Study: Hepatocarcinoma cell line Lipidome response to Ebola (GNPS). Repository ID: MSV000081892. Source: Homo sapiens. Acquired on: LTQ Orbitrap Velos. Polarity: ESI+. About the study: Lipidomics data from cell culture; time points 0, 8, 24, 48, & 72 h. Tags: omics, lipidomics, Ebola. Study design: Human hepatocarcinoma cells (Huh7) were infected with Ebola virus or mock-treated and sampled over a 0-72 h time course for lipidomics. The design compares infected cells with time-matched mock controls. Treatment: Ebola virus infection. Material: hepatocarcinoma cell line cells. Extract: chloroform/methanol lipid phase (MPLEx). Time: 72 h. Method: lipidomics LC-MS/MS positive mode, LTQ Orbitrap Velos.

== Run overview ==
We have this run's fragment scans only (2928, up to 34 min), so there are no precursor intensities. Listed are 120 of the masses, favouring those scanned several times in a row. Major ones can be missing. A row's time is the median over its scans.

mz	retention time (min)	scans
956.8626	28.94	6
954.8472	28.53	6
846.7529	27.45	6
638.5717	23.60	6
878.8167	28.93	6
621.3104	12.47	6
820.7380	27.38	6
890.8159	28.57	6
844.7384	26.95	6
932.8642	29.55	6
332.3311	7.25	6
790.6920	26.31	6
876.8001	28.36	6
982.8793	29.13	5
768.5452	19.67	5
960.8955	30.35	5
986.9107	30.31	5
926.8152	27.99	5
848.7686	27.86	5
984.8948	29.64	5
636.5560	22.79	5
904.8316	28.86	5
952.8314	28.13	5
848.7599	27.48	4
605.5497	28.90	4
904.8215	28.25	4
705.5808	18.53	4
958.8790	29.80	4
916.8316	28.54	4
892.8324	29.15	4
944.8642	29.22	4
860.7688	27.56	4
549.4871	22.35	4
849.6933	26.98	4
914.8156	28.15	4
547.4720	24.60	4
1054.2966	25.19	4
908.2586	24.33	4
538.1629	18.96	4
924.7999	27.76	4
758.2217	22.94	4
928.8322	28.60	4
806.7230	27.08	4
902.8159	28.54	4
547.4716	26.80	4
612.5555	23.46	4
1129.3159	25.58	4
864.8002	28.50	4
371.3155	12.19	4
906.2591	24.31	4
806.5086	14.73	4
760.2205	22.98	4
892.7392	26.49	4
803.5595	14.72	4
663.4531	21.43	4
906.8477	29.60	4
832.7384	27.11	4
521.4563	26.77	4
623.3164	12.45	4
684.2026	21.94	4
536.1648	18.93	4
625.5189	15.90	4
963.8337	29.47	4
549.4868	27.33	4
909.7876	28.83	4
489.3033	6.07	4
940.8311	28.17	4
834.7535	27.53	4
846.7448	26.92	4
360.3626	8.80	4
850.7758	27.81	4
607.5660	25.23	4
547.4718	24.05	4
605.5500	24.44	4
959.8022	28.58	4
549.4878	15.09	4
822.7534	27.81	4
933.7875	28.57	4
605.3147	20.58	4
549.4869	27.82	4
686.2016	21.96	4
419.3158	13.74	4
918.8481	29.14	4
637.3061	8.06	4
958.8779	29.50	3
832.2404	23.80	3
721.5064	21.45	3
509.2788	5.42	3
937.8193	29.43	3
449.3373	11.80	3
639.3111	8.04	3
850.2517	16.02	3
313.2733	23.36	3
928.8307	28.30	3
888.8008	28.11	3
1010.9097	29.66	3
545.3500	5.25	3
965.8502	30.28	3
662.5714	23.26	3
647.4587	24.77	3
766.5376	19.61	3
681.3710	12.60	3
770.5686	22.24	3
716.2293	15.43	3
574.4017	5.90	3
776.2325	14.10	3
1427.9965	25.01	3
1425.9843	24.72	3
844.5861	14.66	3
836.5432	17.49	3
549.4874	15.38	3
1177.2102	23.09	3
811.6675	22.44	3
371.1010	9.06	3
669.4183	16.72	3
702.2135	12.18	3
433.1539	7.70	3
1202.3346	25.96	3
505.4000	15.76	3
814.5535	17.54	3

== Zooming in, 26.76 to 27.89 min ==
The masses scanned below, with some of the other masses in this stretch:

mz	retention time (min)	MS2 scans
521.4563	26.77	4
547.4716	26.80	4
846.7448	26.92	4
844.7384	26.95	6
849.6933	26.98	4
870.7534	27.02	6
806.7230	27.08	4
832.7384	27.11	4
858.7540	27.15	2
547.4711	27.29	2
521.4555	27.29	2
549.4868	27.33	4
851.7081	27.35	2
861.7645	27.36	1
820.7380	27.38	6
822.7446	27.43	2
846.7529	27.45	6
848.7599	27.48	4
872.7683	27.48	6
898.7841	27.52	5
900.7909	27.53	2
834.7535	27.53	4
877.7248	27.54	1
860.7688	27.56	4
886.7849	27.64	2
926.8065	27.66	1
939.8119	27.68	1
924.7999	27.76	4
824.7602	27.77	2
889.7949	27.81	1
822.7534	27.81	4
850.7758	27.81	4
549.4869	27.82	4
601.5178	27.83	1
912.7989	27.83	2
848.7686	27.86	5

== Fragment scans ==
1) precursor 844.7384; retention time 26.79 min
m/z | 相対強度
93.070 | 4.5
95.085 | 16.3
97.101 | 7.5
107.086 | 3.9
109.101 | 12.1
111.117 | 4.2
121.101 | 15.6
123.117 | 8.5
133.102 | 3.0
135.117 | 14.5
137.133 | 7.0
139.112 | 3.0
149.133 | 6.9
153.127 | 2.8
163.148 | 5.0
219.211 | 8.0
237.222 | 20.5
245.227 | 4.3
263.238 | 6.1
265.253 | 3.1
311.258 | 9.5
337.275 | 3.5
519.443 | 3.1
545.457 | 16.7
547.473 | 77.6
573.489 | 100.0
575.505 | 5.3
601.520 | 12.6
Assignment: [M+NH4]+ of TG 50:4, C53H94O6 (rule-based lipid annotation).
Annotated peaks:
  601.520: C39H69O4+
  575.505: C37H67O4+
  573.489: C37H65O4+
  547.473: C35H63O4+
  545.457: C35H61O4+
  311.258: C19H35O3+
  263.238: C18H31O+
  245.227: C18H29+
  237.222: C16H29O+
  219.211: C16H27+
  163.148: C12H19+
  149.133: C11H17+
  137.133: C10H17+
  135.117: C10H15+
  123.117: C9H15+
  121.101: C9H13+
  111.117: C8H15+
  109.101: C8H13+
  97.101: C7H13+
  95.085: C7H11+
  93.070: C7H9+

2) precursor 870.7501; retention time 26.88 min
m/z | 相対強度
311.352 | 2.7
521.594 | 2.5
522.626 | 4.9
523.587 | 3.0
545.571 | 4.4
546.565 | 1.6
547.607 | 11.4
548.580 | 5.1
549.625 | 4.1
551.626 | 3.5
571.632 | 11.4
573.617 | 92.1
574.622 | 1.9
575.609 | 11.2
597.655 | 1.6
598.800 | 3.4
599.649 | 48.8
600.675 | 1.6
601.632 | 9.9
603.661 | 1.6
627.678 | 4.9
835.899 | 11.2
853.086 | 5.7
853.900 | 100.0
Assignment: The ion is C55H100NO6+. This scan alone may not settle the call.

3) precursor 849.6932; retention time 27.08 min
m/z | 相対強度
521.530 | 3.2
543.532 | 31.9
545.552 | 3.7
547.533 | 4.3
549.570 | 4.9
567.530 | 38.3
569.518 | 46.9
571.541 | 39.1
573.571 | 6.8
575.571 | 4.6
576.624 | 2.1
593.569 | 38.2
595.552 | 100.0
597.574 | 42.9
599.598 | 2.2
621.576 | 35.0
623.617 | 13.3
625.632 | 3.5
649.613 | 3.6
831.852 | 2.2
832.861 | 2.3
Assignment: This mass peaks at the same time as that of scan 1, and the two masses fit one molecule, C53H94O6, as [M+NH4]+ there and [M+Na]+ here. The ion is then C53H94NaO6+.

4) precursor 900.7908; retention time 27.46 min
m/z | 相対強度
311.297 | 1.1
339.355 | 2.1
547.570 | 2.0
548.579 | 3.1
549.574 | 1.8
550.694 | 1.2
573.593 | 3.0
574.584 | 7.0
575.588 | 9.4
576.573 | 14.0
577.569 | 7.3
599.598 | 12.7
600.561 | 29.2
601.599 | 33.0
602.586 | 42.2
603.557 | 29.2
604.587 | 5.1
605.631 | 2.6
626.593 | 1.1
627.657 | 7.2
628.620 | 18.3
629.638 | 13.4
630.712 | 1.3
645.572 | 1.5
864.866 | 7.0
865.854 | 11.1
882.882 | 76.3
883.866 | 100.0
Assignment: Ion formula probably C57H104NO6+. The selected precursor is its M+2 isotope peak.

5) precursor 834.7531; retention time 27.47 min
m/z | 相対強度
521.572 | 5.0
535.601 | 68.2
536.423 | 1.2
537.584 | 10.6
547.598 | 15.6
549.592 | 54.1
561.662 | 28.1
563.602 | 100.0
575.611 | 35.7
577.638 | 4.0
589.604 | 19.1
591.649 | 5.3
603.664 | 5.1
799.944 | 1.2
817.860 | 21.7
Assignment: The ion is C52H100NO6+. This scan alone may not settle the call.

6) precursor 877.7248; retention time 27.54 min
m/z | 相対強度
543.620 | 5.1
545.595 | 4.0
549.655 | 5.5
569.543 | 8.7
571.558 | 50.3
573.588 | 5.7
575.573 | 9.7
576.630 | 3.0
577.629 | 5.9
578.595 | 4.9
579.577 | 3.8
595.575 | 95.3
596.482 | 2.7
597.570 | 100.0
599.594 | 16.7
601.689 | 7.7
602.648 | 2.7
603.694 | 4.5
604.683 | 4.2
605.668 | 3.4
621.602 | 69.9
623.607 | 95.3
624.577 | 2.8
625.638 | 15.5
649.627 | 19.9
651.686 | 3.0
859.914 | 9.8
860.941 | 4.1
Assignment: The ion is C55H98NaO6+. This scan alone may not settle the call.

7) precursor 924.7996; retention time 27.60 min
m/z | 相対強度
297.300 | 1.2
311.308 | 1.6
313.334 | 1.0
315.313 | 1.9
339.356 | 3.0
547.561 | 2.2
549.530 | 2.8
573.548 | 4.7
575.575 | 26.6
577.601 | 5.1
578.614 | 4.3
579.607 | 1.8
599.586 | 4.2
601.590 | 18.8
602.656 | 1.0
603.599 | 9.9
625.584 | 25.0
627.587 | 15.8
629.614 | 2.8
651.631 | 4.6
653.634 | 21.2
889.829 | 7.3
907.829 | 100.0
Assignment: Ion formula probably C59H106NO6+.

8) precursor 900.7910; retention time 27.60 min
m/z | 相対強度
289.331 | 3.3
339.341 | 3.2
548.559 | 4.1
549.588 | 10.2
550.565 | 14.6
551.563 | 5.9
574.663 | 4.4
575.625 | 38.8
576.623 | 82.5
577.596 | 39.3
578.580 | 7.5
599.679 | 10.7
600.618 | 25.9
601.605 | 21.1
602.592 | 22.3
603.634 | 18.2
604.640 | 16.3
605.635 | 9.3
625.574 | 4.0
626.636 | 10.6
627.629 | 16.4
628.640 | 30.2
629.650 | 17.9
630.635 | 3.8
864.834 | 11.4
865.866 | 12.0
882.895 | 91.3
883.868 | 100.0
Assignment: Ion formula probably C57H104NO6+. The selected precursor is its M+2 isotope peak.

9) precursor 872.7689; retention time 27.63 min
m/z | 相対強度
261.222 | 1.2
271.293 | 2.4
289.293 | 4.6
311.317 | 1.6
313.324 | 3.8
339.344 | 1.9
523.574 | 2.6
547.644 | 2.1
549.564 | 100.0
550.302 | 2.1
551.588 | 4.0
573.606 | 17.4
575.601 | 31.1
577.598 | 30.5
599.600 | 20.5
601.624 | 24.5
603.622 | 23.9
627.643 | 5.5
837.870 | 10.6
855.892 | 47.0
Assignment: Ion formula probably C55H102NO6+.

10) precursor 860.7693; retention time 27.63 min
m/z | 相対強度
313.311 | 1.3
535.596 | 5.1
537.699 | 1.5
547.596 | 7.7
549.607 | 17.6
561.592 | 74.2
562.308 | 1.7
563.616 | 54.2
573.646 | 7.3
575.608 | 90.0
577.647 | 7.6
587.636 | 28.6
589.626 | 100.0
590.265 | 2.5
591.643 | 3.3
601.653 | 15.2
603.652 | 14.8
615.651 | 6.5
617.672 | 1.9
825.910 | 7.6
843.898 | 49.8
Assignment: Ion formula probably C54H102NO6+.

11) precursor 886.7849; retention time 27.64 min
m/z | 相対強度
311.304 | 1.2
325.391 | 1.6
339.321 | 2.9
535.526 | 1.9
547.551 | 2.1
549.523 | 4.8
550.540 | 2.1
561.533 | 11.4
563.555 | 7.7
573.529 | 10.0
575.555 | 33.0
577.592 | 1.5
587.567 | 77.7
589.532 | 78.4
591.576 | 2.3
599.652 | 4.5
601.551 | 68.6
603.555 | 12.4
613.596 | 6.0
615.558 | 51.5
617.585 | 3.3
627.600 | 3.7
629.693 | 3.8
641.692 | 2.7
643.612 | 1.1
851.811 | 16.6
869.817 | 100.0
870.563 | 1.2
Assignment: Ion formula probably C56H104NO6+.

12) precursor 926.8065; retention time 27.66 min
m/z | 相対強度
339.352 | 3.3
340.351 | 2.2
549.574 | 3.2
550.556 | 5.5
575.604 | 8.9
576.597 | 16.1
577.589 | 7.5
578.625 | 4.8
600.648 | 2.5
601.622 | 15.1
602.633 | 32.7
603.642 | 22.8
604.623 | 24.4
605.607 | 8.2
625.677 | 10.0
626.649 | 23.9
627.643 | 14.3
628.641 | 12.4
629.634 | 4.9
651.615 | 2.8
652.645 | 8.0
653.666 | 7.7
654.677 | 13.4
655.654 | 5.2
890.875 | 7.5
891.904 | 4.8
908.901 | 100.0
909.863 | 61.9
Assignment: The ion is C59H106NO6+. The selected precursor is its M+2 isotope peak.

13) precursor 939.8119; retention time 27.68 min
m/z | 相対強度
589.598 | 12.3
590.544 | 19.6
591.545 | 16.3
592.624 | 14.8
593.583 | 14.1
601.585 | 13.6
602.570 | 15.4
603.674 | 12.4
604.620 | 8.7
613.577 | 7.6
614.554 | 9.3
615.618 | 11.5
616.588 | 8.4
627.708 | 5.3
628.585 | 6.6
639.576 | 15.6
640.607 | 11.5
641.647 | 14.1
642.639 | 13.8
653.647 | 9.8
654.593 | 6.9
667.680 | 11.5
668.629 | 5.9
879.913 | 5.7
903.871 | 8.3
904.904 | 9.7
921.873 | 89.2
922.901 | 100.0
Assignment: Ion formula probably C59H107N2O6+. Another ion of the same compound would help confirm this.

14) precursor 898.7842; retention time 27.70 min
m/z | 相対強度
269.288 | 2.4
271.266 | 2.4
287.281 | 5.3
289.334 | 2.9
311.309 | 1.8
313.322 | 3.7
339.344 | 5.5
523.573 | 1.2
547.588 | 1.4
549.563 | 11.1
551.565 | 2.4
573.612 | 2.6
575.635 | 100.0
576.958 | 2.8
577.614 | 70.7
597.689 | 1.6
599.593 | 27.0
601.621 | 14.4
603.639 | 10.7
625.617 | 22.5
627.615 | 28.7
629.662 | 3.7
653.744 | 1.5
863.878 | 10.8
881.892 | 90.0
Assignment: Ion formula probably C57H104NO6+.

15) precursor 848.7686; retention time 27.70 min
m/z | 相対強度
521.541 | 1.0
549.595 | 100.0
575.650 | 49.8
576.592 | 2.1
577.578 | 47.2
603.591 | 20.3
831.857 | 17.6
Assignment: Ion formula probably C53H102NO6+. This scan alone may not settle the call.

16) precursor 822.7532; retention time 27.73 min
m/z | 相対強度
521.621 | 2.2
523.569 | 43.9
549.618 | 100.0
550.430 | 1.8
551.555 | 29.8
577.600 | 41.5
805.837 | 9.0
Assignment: Ion formula probably C51H100NO6+. This scan alone may not settle the call.

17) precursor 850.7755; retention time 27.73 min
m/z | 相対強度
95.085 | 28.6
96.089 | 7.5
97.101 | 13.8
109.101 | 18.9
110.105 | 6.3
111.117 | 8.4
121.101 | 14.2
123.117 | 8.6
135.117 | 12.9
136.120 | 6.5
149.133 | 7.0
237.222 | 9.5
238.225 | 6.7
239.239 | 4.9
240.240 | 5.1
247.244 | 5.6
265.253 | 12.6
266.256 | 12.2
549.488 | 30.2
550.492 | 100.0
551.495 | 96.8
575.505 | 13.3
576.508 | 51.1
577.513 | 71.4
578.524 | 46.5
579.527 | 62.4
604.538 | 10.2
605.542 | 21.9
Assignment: The ion is C53H102NO6+. The selected precursor is its M+2 isotope peak.

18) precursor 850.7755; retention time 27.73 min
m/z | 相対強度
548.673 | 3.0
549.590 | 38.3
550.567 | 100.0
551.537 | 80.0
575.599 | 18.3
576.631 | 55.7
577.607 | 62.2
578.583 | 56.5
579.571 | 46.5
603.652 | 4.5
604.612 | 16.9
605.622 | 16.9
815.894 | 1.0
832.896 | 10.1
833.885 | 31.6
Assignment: Ion formula probably C53H102NO6+. The selected precursor is its M+2 isotope peak.

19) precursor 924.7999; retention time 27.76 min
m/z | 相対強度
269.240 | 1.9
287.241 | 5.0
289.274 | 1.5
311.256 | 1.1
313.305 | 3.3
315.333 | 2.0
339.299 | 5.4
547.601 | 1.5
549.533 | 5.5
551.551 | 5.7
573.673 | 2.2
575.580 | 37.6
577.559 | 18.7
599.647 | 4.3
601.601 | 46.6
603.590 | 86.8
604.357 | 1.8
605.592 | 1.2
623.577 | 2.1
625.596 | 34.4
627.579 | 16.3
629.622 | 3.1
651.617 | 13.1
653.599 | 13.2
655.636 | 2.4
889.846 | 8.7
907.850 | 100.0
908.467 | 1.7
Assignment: Ion formula probably C59H106NO6+.

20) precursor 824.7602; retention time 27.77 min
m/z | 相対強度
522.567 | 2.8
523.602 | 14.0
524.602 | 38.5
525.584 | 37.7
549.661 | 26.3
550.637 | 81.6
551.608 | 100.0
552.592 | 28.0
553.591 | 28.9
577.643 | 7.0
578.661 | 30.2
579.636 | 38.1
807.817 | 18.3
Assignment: Ion formula probably C51H100NO6+. The selected precursor is its M+2 isotope peak.

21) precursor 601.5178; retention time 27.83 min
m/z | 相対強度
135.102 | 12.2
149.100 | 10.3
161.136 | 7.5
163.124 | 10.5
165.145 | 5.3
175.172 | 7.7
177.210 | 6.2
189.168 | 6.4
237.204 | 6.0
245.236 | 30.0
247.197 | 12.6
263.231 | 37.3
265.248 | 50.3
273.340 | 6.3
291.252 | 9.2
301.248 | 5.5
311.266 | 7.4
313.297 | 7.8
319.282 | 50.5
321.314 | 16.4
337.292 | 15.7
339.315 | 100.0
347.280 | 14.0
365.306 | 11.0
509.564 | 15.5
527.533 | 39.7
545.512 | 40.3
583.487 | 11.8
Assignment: Ion formula probably C39H69O4+. This scan alone may not settle the call. Much of the strong signal is not assigned to this ion.

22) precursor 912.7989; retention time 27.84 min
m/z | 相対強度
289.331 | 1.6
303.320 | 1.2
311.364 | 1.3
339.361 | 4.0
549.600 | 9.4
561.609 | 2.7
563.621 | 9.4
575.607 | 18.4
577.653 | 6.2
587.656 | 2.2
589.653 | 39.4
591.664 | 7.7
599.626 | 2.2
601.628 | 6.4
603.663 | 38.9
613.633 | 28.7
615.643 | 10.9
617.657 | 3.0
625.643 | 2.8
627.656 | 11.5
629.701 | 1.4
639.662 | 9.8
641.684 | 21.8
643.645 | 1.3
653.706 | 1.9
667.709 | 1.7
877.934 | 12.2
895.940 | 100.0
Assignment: The ion is C58H106NO6+. This scan alone may not settle the call.

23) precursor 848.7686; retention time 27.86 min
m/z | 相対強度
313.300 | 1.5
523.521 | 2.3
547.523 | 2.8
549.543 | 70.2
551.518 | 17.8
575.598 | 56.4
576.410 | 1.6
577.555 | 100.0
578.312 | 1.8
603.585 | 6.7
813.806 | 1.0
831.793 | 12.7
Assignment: The ion is C53H102NO6+. This scan alone may not settle the call.

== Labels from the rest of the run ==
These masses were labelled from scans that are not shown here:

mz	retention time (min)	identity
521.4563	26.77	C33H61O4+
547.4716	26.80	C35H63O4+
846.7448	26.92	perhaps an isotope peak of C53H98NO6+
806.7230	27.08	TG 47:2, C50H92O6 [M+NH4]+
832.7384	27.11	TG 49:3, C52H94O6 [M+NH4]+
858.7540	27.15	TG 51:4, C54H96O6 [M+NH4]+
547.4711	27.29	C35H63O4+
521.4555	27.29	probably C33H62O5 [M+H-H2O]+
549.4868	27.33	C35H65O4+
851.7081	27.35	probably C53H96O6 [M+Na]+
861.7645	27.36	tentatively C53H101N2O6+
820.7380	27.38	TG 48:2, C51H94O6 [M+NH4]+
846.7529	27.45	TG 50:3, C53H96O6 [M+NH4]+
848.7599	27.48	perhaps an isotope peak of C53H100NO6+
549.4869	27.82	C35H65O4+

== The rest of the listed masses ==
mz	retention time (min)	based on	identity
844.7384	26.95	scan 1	TG 50:4, C53H94O6 [M+NH4]+
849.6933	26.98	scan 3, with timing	probably [M+Na]+ of the molecule that gives 844.7384 (TG 50:4)
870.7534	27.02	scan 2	probably C55H100NO6+
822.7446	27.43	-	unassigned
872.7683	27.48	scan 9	tentatively C55H102NO6+
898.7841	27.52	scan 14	tentatively C57H104NO6+
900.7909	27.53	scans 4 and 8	perhaps an isotope peak of C57H104NO6+
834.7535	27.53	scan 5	probably C52H100NO6+
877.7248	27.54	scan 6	probably C55H98NaO6+
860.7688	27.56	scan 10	tentatively C54H102NO6+
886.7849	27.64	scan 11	tentatively C56H104NO6+
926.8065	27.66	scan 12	perhaps an isotope peak of C59H106NO6+
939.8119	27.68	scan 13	tentatively C59H107N2O6+
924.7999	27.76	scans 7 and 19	tentatively C59H106NO6+
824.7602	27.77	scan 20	perhaps an isotope peak of C51H100NO6+
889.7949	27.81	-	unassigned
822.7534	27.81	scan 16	tentatively C51H100NO6+
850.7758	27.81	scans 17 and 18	perhaps an isotope peak of C53H102NO6+
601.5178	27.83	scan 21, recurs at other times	tentatively C39H69O4+ (the spectrum may be mixed) (perhaps background, or a peak's tail)
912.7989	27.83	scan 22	probably C58H106NO6+
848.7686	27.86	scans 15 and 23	tentatively C53H102NO6+

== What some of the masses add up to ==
- At 26.95 min, 2 masses probably come from one molecule, TG 50:4 (C53H94O6): 844.7384 [M+NH4]+ and 849.6933 [M+Na]+.